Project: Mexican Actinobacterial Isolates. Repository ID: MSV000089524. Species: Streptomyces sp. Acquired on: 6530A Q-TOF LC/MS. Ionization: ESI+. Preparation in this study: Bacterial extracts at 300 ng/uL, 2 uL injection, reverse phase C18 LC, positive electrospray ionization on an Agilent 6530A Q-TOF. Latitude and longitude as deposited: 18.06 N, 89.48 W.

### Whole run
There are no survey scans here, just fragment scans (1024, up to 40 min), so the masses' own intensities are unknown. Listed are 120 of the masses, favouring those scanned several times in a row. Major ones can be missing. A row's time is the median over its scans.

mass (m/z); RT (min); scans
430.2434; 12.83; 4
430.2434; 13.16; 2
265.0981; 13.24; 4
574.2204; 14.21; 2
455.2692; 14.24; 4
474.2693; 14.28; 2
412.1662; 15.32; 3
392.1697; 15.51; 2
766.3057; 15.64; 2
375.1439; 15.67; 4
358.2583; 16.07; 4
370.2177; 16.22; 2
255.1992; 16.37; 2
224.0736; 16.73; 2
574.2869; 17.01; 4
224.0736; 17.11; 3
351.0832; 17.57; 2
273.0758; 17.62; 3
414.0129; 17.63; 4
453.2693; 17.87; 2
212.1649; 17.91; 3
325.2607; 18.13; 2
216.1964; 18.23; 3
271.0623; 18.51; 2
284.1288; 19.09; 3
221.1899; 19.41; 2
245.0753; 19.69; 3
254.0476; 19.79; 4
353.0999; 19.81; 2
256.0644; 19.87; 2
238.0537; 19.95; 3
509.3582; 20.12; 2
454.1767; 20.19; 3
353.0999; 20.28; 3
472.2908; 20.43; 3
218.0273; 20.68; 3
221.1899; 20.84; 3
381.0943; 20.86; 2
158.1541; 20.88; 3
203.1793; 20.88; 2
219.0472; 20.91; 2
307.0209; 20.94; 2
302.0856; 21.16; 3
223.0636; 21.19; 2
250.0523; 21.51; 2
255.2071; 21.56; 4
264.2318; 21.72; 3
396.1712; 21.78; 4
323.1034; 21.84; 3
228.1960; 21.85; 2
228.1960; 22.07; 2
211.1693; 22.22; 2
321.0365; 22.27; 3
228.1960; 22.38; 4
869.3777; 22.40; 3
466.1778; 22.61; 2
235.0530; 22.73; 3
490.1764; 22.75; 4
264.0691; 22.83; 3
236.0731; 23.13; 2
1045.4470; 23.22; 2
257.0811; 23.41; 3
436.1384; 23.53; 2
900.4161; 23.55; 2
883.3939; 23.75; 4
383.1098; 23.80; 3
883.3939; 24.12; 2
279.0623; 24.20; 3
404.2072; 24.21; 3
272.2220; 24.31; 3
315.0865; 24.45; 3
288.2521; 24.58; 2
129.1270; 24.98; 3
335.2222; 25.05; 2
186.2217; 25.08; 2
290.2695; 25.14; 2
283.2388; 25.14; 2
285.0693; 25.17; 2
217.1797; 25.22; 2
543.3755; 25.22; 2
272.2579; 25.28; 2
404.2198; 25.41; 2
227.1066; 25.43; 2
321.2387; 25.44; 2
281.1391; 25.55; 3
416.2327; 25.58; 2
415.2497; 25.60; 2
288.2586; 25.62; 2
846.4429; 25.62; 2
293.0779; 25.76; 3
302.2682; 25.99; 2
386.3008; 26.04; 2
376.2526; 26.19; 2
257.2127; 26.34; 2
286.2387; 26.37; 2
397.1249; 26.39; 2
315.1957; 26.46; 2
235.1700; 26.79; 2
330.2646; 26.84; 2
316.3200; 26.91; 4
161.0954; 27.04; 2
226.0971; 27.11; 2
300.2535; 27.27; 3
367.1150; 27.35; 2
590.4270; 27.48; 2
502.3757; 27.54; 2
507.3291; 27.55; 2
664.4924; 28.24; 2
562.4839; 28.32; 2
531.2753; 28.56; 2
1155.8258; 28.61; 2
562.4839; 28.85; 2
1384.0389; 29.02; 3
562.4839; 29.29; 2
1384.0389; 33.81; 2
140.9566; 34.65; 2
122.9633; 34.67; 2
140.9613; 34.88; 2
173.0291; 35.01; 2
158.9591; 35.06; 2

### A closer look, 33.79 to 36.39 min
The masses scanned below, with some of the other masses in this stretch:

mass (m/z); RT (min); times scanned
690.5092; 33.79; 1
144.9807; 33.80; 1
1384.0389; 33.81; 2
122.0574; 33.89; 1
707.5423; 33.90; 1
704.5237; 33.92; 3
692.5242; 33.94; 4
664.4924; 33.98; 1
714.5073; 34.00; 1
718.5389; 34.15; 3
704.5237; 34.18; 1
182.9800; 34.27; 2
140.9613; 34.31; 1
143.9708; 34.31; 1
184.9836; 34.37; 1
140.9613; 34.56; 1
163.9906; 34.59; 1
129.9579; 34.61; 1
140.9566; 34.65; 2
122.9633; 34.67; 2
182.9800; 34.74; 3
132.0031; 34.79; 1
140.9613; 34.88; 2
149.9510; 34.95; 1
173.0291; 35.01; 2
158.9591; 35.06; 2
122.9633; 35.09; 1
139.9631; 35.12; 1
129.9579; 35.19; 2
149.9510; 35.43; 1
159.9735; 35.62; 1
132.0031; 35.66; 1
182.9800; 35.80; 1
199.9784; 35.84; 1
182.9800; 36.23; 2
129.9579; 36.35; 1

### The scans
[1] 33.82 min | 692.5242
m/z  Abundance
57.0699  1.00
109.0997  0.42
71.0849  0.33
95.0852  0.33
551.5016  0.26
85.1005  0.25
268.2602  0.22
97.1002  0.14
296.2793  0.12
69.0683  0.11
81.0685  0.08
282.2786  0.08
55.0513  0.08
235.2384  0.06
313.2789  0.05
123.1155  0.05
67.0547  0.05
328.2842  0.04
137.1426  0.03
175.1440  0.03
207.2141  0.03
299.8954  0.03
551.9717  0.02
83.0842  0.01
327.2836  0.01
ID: C37H75NO8P+; most likely C37H74NO8P as [M+H]+. No structure assigned. Class: Glycerophospholipids.
Peak formulas, by exact mass: 57.0699 = C4H9+; 67.0547 = C5H7+; 69.0683 = C5H9+; 71.0849 = C5H11+; 81.0685 = C6H9+; 85.1005 = C6H13+; 95.0852 = C7H11+; 97.1002 = C7H13+; 109.0997 = C8H13+; 123.1155 = C9H15+; 268.2602 = C17H34NO+; 282.2786 = C18H36NO+; 328.2842 = C19H38NO3+; 551.5016 = C35H67O4+

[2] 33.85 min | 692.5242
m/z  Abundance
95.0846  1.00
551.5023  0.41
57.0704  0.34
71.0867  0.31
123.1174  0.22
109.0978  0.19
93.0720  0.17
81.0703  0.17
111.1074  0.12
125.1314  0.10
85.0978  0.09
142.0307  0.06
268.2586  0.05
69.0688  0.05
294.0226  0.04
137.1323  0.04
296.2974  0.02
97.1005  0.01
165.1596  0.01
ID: Level 3: PE 32:0 | C37H74NO8P | [M+H]+.
Peak formulas, by exact mass: 57.0704 = C4H9+; 69.0688 = C5H9+; 71.0867 = C5H11+; 81.0703 = C6H9+; 95.0846 = C7H11+; 123.1174 = C9H15+; 125.1314 = C9H17+; 551.5023 = C35H67O4+

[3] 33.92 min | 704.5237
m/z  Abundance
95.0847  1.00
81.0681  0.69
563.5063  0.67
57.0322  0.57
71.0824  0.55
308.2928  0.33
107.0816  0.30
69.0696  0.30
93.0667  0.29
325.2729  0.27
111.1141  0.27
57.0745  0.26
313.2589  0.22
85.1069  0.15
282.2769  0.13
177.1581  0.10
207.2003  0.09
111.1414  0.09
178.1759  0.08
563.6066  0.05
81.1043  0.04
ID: Fragments are those of a phosphatidylethanolamine. Mass fits PE 33:1, C38H74NO8P, as [M+H]+.
Peak formulas, by exact mass: 57.0322 = C3H5O+; 69.0696 = C5H9+; 81.0681 = C6H9+; 95.0847 = C7H11+; 282.2769 = C18H36NO+; 308.2928 = C20H38NO+; 325.2729 = C20H37O3+; 563.5063 = C36H67O4+

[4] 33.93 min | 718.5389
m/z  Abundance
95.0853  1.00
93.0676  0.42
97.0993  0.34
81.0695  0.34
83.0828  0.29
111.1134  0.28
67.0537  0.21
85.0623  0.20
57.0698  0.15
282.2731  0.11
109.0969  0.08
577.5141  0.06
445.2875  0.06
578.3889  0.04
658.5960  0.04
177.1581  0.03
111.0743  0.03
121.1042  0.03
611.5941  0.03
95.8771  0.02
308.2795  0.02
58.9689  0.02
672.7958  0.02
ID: C39H77NO8P+; most likely C39H73O8P as [M+NH4]+. No structure assigned. Class: Glycerophospholipids.
Peak formulas, by exact mass: 57.0698 = C4H9+; 67.0537 = C5H7+; 81.0695 = C6H9+; 95.0853 = C7H11+; 97.0993 = C7H13+; 445.2875 = C20H46O8P+; 577.5141 = C37H69O4+

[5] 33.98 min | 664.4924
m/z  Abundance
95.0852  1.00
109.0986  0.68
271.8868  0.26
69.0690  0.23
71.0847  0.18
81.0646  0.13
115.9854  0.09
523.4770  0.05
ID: Ion formula C35H71NO8P+; adduct and structure open. Class: Glycerophospholipids.
Peak formulas, by exact mass: 69.0690 = C5H9+; 71.0847 = C5H11+; 95.0852 = C7H11+; 523.4770 = C33H63O4+

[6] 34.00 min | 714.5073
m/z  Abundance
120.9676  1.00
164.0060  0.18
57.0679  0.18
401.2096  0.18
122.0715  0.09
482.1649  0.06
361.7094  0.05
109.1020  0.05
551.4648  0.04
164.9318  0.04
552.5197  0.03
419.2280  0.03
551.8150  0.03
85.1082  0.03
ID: Probably PE 32:0, C37H74NO8P, as [M+Na]+.
Peak formulas, by exact mass: 57.0679 = C4H9+; 109.1020 = C8H13+; 120.9676 = C2H2O4P+

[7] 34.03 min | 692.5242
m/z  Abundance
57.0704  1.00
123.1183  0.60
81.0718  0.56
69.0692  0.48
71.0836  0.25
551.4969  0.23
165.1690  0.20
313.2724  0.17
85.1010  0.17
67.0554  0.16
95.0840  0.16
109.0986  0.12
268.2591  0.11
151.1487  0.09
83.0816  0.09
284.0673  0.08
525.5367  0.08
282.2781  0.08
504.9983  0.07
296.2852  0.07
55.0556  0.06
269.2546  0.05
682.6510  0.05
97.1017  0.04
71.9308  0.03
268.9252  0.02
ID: Ion formula C37H75NO8P+; adduct and structure open. Class: Glycerophospholipids.
Peak formulas, by exact mass: 55.0556 = C4H7+; 57.0704 = C4H9+; 67.0554 = C5H7+; 69.0692 = C5H9+; 71.0836 = C5H11+; 85.1010 = C6H13+; 95.0840 = C7H11+; 123.1183 = C9H15+; 151.1487 = C11H19+; 282.2781 = C18H36NO+; 313.2724 = C19H37O3+

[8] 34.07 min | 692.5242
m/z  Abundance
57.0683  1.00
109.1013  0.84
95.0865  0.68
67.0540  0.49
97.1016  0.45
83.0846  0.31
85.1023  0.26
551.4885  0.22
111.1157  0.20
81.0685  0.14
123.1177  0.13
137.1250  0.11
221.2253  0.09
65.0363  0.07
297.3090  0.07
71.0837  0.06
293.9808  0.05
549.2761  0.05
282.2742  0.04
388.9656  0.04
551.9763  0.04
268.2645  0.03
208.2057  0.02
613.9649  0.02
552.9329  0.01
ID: Ion formula C37H75NO8P+; adduct and structure open. Class: Glycerophospholipids.
Peak formulas, by exact mass: 57.0683 = C4H9+; 67.0540 = C5H7+; 71.0837 = C5H11+; 81.0685 = C6H9+; 83.0846 = C6H11+; 85.1023 = C6H13+; 95.0865 = C7H11+; 97.1016 = C7H13+; 109.1013 = C8H13+; 111.1157 = C8H15+; 123.1177 = C9H15+; 221.2253 = C16H29+

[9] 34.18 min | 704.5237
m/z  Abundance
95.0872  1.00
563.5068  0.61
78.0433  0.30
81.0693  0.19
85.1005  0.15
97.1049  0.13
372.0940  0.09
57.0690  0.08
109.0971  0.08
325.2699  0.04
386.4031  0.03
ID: phosphatidylethanolamine; PE 33:1; C38H74NO8P; [M+H]+. Only the total of carbons and double bonds is known.
Peak formulas, by exact mass: 57.0690 = C4H9+; 81.0693 = C6H9+; 85.1005 = C6H13+; 95.0872 = C7H11+; 563.5068 = C36H67O4+

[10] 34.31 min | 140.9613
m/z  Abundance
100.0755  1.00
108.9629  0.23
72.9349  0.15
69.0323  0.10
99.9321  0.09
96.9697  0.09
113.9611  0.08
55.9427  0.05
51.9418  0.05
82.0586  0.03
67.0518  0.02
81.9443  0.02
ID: Likely inorganic or metal-containing ion.

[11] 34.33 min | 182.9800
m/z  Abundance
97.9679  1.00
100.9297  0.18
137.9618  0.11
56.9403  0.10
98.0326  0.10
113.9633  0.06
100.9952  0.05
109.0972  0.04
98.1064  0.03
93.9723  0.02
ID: Likely inorganic or metal-containing ion.

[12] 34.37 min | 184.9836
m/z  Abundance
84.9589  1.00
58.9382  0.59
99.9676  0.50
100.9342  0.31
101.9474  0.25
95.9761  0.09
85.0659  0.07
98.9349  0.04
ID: Likely inorganic or metal-containing ion. This scan alone may not settle the call.

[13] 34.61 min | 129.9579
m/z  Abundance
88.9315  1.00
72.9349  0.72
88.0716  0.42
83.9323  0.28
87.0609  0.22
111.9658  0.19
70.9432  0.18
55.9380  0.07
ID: Likely inorganic or metal-containing ion.

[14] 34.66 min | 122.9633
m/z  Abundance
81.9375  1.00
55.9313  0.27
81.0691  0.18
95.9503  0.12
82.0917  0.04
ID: Likely inorganic or metal-containing ion.

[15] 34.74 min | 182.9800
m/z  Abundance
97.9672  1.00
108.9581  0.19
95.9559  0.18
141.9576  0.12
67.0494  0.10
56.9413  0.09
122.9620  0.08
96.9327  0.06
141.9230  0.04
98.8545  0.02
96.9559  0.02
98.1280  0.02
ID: Likely inorganic or metal-containing ion.

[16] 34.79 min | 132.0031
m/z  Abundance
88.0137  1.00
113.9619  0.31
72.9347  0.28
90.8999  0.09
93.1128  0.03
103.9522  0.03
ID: Likely inorganic or metal-containing ion. This scan alone may not settle the call.

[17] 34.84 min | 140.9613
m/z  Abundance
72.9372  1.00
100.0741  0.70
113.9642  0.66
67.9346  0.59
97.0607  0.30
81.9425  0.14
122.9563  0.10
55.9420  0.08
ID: Likely inorganic or metal-containing ion.

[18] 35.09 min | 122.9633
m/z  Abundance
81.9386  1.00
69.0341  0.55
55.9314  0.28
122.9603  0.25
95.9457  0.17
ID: Likely inorganic or metal-containing ion. This scan alone may not settle the call.

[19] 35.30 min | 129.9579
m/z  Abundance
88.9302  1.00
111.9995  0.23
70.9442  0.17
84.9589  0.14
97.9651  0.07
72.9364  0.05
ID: Likely inorganic or metal-containing ion. This scan alone may not settle the call.

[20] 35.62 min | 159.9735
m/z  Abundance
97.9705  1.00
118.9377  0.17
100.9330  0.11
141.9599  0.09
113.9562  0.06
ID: Tentative formulas, best first: C4H3ClN3S+, score 0.11. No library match.

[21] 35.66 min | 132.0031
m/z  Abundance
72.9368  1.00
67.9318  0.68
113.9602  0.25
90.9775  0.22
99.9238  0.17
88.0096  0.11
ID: Likely inorganic or metal-containing ion.

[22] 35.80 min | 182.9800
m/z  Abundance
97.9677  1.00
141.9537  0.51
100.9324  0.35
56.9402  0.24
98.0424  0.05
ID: Likely inorganic or metal-containing ion. This scan alone may not settle the call.

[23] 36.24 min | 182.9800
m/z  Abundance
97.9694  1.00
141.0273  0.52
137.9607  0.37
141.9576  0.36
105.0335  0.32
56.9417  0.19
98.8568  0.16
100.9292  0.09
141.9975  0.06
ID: Likely inorganic or metal-containing ion. This scan alone may not settle the call.

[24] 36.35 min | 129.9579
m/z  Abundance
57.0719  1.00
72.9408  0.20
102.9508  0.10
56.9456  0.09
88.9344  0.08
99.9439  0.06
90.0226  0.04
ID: Likely inorganic or metal-containing ion. This scan alone may not settle the call.

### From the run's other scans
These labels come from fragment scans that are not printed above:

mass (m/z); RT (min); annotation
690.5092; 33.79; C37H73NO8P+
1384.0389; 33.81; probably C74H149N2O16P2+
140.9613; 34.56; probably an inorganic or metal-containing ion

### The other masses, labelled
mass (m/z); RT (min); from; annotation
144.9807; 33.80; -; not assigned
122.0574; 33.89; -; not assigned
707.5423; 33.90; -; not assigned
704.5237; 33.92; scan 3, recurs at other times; PE 33:1, C38H74NO8P [M+H]+ (perhaps background, or a peak's tail)
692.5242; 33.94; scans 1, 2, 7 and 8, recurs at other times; PE 32:0, C37H74NO8P [M+H]+ (perhaps background, or a peak's tail)
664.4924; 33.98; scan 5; C35H71NO8P+
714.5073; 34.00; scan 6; likely PE 32:0, C37H74NO8P [M+Na]+
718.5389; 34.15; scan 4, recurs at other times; probably C39H73O8P [M+NH4]+ (perhaps background, or a peak's tail)
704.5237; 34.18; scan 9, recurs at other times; PE 33:1, C38H74NO8P [M+H]+ (perhaps background, or a peak's tail)
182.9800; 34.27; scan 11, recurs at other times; probably an inorganic or metal-containing ion (perhaps background, or a peak's tail)
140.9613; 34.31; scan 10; probably an inorganic or metal-containing ion
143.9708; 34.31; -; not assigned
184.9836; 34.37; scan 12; probably an inorganic or metal-containing ion
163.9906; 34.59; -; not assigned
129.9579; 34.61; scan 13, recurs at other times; probably an inorganic or metal-containing ion (perhaps background, or a peak's tail)
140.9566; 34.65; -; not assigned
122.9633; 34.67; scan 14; probably an inorganic or metal-containing ion
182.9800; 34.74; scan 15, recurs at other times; probably an inorganic or metal-containing ion (perhaps background, or a peak's tail)
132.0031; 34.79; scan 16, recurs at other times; probably an inorganic or metal-containing ion (perhaps background, or a peak's tail)
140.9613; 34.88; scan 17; probably an inorganic or metal-containing ion
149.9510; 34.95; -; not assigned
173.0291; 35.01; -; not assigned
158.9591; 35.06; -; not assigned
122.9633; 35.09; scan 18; probably an inorganic or metal-containing ion
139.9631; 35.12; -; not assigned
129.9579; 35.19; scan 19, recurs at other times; probably an inorganic or metal-containing ion (perhaps background, or a peak's tail)
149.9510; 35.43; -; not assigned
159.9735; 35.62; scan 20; not assigned
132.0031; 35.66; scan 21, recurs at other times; probably an inorganic or metal-containing ion (perhaps background, or a peak's tail)
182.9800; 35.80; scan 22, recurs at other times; probably an inorganic or metal-containing ion (perhaps background, or a peak's tail)
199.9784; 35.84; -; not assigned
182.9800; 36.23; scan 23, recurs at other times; probably an inorganic or metal-containing ion (perhaps background, or a peak's tail)
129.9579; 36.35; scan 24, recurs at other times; probably an inorganic or metal-containing ion (perhaps background, or a peak's tail)